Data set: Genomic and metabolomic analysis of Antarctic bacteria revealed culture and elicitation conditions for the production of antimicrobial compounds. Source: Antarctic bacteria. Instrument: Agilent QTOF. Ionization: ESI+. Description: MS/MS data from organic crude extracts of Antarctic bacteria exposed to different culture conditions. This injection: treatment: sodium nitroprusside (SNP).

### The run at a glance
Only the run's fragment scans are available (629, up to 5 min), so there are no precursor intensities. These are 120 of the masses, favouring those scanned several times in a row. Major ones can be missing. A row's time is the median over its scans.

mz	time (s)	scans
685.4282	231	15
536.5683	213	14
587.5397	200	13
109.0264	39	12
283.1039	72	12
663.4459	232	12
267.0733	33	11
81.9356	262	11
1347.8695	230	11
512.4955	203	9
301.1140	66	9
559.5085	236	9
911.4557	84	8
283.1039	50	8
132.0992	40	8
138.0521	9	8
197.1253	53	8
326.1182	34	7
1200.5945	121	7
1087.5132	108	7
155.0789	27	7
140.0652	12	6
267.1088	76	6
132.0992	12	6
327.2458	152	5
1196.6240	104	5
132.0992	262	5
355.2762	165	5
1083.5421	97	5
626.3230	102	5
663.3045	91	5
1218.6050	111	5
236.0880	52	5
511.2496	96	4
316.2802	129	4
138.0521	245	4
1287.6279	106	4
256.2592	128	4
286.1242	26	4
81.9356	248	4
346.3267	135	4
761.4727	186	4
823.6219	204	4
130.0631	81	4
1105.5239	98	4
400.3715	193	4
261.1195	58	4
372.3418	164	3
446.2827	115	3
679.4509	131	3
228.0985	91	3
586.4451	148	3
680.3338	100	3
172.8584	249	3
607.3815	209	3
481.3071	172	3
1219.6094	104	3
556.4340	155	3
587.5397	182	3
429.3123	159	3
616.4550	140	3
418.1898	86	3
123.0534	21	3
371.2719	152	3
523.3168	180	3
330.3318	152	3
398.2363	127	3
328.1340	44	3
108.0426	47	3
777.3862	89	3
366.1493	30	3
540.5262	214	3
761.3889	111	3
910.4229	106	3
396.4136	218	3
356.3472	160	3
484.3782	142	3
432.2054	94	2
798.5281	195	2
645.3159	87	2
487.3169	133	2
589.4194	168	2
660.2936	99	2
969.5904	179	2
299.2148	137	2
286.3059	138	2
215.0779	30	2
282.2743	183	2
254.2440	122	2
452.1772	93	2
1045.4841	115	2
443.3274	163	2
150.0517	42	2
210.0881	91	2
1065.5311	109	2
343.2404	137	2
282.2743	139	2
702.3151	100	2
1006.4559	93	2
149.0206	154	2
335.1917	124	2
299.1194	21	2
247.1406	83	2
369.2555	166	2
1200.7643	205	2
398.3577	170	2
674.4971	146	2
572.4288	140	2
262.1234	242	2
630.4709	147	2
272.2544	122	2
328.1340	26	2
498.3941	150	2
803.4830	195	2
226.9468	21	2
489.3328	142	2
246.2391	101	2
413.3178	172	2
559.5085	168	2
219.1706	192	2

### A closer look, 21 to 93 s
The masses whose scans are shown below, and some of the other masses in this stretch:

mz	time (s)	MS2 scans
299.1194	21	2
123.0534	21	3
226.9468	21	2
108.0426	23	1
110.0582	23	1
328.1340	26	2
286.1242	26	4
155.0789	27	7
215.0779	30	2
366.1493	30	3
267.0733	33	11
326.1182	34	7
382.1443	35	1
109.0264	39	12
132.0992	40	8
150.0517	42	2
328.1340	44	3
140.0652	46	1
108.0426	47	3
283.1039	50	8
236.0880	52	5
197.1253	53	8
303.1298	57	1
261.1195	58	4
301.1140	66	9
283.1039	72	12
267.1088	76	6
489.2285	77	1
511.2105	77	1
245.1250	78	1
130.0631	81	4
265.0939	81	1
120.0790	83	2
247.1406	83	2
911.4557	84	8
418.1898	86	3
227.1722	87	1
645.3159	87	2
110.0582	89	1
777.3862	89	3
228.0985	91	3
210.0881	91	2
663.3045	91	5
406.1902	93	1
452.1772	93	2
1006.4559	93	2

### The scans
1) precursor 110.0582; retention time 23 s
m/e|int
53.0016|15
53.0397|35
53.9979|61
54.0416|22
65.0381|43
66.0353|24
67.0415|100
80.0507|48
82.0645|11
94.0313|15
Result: Likely formula C6H7NO ([M+H]+, ion C6H8NO+). (p = 0.97). Class: Pyridines and derivatives.
Assigned peaks:
- 82.0645 C5H8N+ loss of CO
- 80.0507 C5H6N+ loss of CH2O
- 65.0381 C5H5+ loss of CH3NO
- 53.9979 C2NO+ loss of C4H8
- 53.0397 C4H5+ loss of C2H3NO
- 53.0016 C3HO+ loss of C3H7N
Structure candidates for C6H7NO [M+H]+, most likely first:
- 6-Methyl-3-hydroxypyridine, Cc1ccc(O)cn1 0.35
- not listed 0.65

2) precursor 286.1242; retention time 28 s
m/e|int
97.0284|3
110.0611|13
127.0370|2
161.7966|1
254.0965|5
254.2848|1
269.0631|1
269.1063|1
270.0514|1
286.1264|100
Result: Likely formula C13H19NO6 ([M+H]+, ion C13H20NO6+). A better scan would help confirm this. (p = 0.91).
Assigned peaks:
- 286.1264 C13H20NO6+ precursor
- 127.0370 C6H7O3+ loss of C7H13NO3
- 110.0611 C6H8NO+ loss of C7H12O5
- 97.0284 C5H5O2+ loss of C8H15NO4
Structure candidates for C13H19NO6 [M+H]+, most likely first:
- COC1C(CO)OC(Oc2ccc(N)cc2)C(O)C1O 0.04
- 2-(4-aminophenoxy)-6-(methoxymethyl)oxane-3,4,5-triol, COCC1OC(Oc2ccc(N)cc2)C(O)C(O)C1O 0.04
- COC1C(O)C(CO)OC(Oc2ccc(N)cc2)C1O 0.03
- not listed 0.89

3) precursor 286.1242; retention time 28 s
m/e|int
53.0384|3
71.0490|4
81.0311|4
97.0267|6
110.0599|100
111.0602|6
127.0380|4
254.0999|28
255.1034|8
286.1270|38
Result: Likely formula C13H19NO6 ([M+H]+, ion C13H20NO6+). (p = 0.94).
Assigned peaks:
- 286.1270 C13H20NO6+ precursor
- 254.0999 C12H16NO5+ loss of CH4O
- 110.0599 C6H8NO+ loss of C7H12O5
- 97.0267 C5H5O2+ loss of C8H15NO4
- 71.0490 C4H7O+
Structure candidates for C13H19NO6 [M+H]+, most likely first:
- COC1C(CO)OC(Oc2ccc(N)cc2)C(O)C1O 0.05
- 2-(4-aminophenoxy)-6-(methoxymethyl)oxane-3,4,5-triol, COCC1OC(Oc2ccc(N)cc2)C(O)C(O)C1O 0.04
- COC1C(O)C(CO)OC(Oc2ccc(N)cc2)C1O 0.04
- not listed 0.87

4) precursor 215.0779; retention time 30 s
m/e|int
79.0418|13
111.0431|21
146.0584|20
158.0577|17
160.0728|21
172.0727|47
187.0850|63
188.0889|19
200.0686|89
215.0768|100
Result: Precursor loses HNCO to 172.0727.

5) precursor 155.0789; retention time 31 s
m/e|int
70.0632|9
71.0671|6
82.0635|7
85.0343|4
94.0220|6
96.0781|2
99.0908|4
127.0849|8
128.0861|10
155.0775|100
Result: Precursor loses CO to 127.0849. Small ions: 99.0908 C5H11N2+.

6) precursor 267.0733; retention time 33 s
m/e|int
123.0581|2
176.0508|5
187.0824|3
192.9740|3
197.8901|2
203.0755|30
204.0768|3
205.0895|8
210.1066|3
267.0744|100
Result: Ion formula probably C10H16N2NaO3S+. A better scan would help confirm this.

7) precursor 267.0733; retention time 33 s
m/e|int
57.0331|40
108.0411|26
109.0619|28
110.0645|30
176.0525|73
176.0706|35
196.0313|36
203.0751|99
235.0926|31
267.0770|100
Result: Ion formula probably C10H16N2NaO3S+. A better scan would help confirm this. (p = 0.64).
Assigned peaks:
- 267.0770 C10H16N2NaO3S+ precursor
- 176.0706 C10H10NO2+
- 176.0525 C10H10NS+
- 108.0411 C4H7NNaO+ loss of C6H9NO2S
- 57.0331 C3H5O+
Structure candidates for C10H16N2O3S [M+Na]+, most likely first:
- Cyclo(L-Pro-OMet), C[S+]([O-])CCC1NC(=O)C2CCCN2C1=O 0.22
- not listed 0.78

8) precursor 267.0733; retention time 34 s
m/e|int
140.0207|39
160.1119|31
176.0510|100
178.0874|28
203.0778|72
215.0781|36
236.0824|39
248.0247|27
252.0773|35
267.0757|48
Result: Ion formula probably C10H16N2NaO3S+. A better scan would help confirm this. (p = 0.62).
Assigned peaks:
- 267.0757 C10H16N2NaO3S+ precursor
- 203.0778 C9H12N2NaO2+ loss of CH4OS
Structure candidates for C10H16N2O3S [M+Na]+, most likely first:
- Cyclo(L-Pro-OMet), C[S+]([O-])CCC1NC(=O)C2CCCN2C1=O 0.22
- not listed 0.78

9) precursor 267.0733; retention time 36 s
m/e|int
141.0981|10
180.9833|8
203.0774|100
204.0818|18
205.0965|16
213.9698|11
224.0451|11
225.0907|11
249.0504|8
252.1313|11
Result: Ion formula probably C10H16N2NaO3S+. A better scan would help confirm this. (p = 0.64).
Assigned peaks:
- 203.0774 C9H12N2NaO2+ loss of CH4OS
Structure candidates for C10H16N2O3S [M+Na]+, most likely first:
- Cyclo(L-Pro-OMet), C[S+]([O-])CCC1NC(=O)C2CCCN2C1=O 0.22
- not listed 0.78

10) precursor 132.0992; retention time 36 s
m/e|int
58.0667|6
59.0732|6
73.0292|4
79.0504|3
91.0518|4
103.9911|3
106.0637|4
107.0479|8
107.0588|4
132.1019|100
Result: No confident match or formula.

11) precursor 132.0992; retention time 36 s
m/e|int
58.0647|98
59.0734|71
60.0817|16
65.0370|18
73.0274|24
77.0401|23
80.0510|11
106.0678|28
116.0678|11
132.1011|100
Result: Small ions: 73.0274 C3H5O2+, 58.0647 C3H8N+.

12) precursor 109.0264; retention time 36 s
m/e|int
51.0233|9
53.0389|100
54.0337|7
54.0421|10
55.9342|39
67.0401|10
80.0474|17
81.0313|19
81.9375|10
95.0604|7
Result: Precursor loses CO to 81.0313. Small ions: 53.0389 C4H5+.

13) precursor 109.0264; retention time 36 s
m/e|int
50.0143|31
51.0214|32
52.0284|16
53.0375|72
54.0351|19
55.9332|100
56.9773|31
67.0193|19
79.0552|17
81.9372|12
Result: Unassigned.

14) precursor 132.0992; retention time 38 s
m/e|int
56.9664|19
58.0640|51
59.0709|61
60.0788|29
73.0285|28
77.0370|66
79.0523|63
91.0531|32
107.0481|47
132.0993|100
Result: Small ions: 58.0640 C3H8N+.

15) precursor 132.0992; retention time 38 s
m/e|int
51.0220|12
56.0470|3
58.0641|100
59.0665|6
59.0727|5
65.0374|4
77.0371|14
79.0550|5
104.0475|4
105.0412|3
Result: Small ions: 58.0641 C3H8N+.

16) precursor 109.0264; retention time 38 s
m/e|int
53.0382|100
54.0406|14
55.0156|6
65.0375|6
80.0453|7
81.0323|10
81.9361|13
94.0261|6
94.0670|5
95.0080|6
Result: Likely formula C6H4O2 ([M+H]+, ion C6H5O2+). (p = 0.76).
Assigned peaks:
- 81.0323 C5H5O+ loss of CO
- 65.0375 C5H5+ loss of CO2
- 53.0382 C4H5+ loss of C2O2

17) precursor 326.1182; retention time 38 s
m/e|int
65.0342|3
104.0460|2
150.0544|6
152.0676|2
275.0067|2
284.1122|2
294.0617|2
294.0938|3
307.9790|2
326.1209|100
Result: Precursor loses CH4O to 294.0938.

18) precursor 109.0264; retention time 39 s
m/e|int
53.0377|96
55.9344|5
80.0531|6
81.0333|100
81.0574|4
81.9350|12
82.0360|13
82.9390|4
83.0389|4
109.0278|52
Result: Likely formula C6H4O2 ([M+H]+, ion C6H5O2+). (p = 0.77).
Assigned peaks:
- 109.0278 C6H5O2+ precursor
- 81.0333 C5H5O+ loss of CO
- 53.0377 C4H5+ loss of C2O2

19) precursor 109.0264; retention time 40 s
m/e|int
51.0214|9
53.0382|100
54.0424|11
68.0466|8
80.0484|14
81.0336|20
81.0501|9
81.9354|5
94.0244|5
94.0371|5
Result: Likely formula C6H4O2 ([M+H]+, ion C6H5O2+). (p = 0.75).
Assigned peaks:
- 81.0336 C5H5O+ loss of CO
- 53.0382 C4H5+ loss of C2O2
- 51.0214 C4H3+ loss of C2H2O2

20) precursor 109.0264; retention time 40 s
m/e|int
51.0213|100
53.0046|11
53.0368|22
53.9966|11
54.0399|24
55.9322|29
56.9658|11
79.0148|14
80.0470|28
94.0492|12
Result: Precursor loses CH2O to 79.0148.

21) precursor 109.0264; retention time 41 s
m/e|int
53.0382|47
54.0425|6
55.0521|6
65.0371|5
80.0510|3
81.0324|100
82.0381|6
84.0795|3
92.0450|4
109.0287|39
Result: Likely formula C6H4O2 ([M+H]+, ion C6H5O2+). (p = 0.77).
Assigned peaks:
- 109.0287 C6H5O2+ precursor
- 81.0324 C5H5O+ loss of CO
- 65.0371 C5H5+ loss of CO2
- 53.0382 C4H5+ loss of C2O2

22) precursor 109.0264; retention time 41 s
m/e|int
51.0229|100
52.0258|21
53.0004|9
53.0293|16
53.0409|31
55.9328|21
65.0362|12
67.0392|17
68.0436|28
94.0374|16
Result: Precursor loses CO2 to 65.0362. Small ions: 51.0229 C4H3+.

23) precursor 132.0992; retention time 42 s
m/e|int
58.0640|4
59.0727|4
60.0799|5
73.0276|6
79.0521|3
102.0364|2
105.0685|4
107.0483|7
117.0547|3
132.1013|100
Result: Small ions: 73.0276 C3H5O2+, 60.0799 C3H10N+, 58.0640 C3H8N+.

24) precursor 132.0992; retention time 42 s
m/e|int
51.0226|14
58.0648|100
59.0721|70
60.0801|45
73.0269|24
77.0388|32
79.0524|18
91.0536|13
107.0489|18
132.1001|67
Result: Likely formula C6H13NO2 ([M+H]+, ion C6H14NO2+). (p = 0.85).
Assigned peaks:
- 132.1001 C6H14NO2+ precursor
- 79.0524 C6H7+ loss of 2 H2O + NH3
- 73.0269 C3H5O2+ loss of C3H9N
- 60.0801 C3H10N+ loss of C3H4O2
- 58.0648 C3H8N+ loss of C3H6O2
- 51.0226 C4H3+
Structure candidates for C6H13NO2 [M+H]+, most likely first:
- Alanine betaine, CC(C(=O)[O-])[N+](C)(C)C 0.10
- not listed 0.90

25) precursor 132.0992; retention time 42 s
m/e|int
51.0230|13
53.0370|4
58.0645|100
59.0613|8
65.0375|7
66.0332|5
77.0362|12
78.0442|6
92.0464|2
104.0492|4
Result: Small ions: 58.0645 C3H8N+.

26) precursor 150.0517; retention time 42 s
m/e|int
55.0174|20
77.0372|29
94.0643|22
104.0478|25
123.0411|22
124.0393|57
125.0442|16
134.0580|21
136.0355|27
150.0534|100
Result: Ion formula probably C6H9NNaO2+. (p = 0.66).
Assigned peaks:
- 150.0534 C6H9NNaO2+ precursor
- 136.0355 C5H7NNaO2+ loss of CH2
- 123.0411 C5H8NaO2+ loss of HCN
- 104.0478 C5H7NNa+ loss of CH2O2
- 55.0174 C3H3O+ loss of C3H6NNaO

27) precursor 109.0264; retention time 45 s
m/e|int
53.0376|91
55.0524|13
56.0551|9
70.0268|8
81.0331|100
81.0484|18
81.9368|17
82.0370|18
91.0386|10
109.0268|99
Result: Not annotated.

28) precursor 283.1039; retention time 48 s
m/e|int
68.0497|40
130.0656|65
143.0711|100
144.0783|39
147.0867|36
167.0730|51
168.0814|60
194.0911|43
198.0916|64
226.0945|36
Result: Ion formula probably C16H15N2O3+. A better scan would help confirm this.

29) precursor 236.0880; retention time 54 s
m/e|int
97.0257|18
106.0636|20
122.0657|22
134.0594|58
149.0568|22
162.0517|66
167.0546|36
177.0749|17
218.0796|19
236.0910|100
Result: Level 4: C10H12F3NO2 | [M+H]+.
Assigned peaks:
- 236.0910 C10H13F3NO2+ precursor
- 218.0796 C10H11F3NO+ loss of H2O
- 162.0517 C7H7F3N+ loss of C3H6O2
- 149.0568 C7H8F3+ loss of C3H5NO2
- 106.0636 C7H8N+ loss of C3H5F3O2
- 97.0257 C3H4F3+ loss of C7H9NO2

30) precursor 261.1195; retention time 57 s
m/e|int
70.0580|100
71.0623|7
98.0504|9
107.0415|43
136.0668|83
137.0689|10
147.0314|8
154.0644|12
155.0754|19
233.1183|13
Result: The ion is C14H17N2O3+. A better scan would help confirm this. Much of the strong signal is not assigned to this ion.

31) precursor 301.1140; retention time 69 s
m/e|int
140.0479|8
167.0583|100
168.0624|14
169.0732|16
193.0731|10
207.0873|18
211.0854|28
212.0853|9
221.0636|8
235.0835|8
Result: [M+H]+ of C16H16N2O4; best candidate, uncertain: 3,4,5-trihydroxy-1-(9H-pyrido[3,4-b]indol-1-yl)pentan-1-one, O=C(CC(O)C(O)CO)c1nccc2c1[nH]c1ccccc12. A better scan would help confirm this. (p = 0.60).
Assigned peaks:
- 211.0854 C13H11N2O+ loss of C3H6O3
- 167.0583 C11H7N2+ loss of C5H10O4
- 140.0479 C10H6N+ loss of C6H11NO4
Structure candidates for C16H16N2O4 [M+H]+, most likely first:
- 3,4,5-trihydroxy-1-(9H-pyrido[3,4-b]indol-1-yl)pentan-1-one, O=C(CC(O)C(O)CO)c1nccc2c1[nH]c1ccccc12 0.60
- 3,4,5-trihydroxy-2-(9H-pyrido[3,4-b]indol-1-yl)pentanal, O=CC(c1nccc2c1[nH]c1ccccc12)C(O)C(O)CO 0.07
- not listed 0.33

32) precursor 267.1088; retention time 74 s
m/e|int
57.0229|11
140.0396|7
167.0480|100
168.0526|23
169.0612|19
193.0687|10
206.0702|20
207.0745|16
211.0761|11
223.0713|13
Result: Likely formula C16H14N2O2 ([M+H]+, ion C16H15N2O2+). A better scan would help confirm this. (p = 0.72).
Assigned peaks:
- 211.0761 C14H11O2+ loss of C2H4N2
- 167.0480 C12H7O+ loss of C4H8N2O

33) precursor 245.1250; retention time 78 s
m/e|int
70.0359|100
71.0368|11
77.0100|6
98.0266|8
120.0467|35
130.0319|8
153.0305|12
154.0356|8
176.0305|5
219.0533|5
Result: Ion formula probably C14H17N2O2+. A better scan would help confirm this. Much of the strong signal is not assigned to this ion.

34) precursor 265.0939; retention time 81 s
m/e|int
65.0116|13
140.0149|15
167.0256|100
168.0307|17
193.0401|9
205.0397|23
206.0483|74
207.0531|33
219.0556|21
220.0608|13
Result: Ion formula probably C16H13N2O2+. A better scan would help confirm this. (p = 0.68).
Structure candidates for C16H12N2O2 [M+H]+, most likely first:
- Perlolyrine, OCc1ccc(-c2nccc3c2[nH]c2ccccc23)o1 0.31
- OCc1ccc(-c2nccc3[nH]c4ccccc4c23)o1 0.05
- not listed 0.64

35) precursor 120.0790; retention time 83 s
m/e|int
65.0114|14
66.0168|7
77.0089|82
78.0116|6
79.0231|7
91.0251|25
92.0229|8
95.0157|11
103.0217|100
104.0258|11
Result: Ion formula probably C8H10N+. A better scan would help confirm this. Much of the strong signal is not assigned to this ion.

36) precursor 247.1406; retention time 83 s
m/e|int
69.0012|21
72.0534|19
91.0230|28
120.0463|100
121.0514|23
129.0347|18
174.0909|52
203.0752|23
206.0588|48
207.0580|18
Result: Ion formula probably C14H19N2O2+. A better scan would help confirm this. Much of the strong signal is not assigned to this ion.

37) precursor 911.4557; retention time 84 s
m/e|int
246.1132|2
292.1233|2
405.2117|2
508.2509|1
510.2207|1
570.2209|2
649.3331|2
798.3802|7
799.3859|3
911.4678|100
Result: Likely formula C46H64N8O10 ([M+Na]+, ion C46H64N8NaO10+). (p = 0.82) Class: Carboxylic acids and derivatives. This ion alone may not settle the call.

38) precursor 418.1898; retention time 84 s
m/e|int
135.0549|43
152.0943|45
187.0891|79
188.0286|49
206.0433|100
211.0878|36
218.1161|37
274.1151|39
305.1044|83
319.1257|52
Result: No annotation.

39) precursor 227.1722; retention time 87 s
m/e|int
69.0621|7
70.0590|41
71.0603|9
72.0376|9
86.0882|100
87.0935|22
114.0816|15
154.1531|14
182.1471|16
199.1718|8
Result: Ion formula probably C12H23N2O2+. A better scan would help confirm this. Much of the strong signal is not assigned to this ion.

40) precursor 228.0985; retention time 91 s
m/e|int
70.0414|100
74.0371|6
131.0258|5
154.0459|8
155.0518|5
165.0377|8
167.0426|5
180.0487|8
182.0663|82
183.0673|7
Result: Ion formula probably C14H14NO2+. A better scan would help confirm this. (p = 0.63)

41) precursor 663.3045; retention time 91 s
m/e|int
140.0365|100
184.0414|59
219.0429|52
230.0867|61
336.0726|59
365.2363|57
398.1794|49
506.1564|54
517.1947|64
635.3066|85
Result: Precursor loses CO to 635.3066.

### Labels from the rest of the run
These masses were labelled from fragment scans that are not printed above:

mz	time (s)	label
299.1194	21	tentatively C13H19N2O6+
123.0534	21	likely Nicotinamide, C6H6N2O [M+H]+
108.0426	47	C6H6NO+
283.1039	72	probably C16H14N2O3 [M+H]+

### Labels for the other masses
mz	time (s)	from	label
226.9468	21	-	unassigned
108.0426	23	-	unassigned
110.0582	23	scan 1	probably C6H7NO [M+H]+
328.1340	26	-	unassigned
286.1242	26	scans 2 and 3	probably C13H19NO6 [M+H]+
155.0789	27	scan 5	unassigned
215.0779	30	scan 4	unassigned
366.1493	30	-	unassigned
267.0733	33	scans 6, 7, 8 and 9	tentatively C10H16N2NaO3S+
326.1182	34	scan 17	unassigned
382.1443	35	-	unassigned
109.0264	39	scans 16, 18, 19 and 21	probably C6H4O2 [M+H]+
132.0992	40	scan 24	probably C6H13NO2 [M+H]+
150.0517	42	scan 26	tentatively C6H9NNaO2+
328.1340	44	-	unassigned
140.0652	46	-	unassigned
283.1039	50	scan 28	tentatively C16H15N2O3+
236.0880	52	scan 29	probably C10H12F3NO2 [M+H]+
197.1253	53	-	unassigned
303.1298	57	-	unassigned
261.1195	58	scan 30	probably C14H17N2O3+ (the spectrum may be mixed)
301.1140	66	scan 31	tentatively 3,4,5-trihydroxy-1-(9H-pyrido[3,4-b]indol-1-yl)pentan-1-one, C16H16N2O4 [M+H]+
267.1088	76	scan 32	probably C16H14N2O2 [M+H]+
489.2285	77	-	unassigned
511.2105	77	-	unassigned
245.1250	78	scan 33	tentatively C14H17N2O2+ (the spectrum may be mixed)
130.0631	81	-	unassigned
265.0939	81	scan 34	tentatively C16H13N2O2+
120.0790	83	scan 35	tentatively C8H10N+ (the spectrum may be mixed)
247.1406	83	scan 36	tentatively C14H19N2O2+ (the spectrum may be mixed)
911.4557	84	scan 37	probably C46H64N8O10 [M+Na]+
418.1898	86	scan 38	unassigned
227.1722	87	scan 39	tentatively C12H23N2O2+ (the spectrum may be mixed)
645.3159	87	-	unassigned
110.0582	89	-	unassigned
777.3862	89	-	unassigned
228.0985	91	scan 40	tentatively C14H14NO2+
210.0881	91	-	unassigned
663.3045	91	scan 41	unassigned
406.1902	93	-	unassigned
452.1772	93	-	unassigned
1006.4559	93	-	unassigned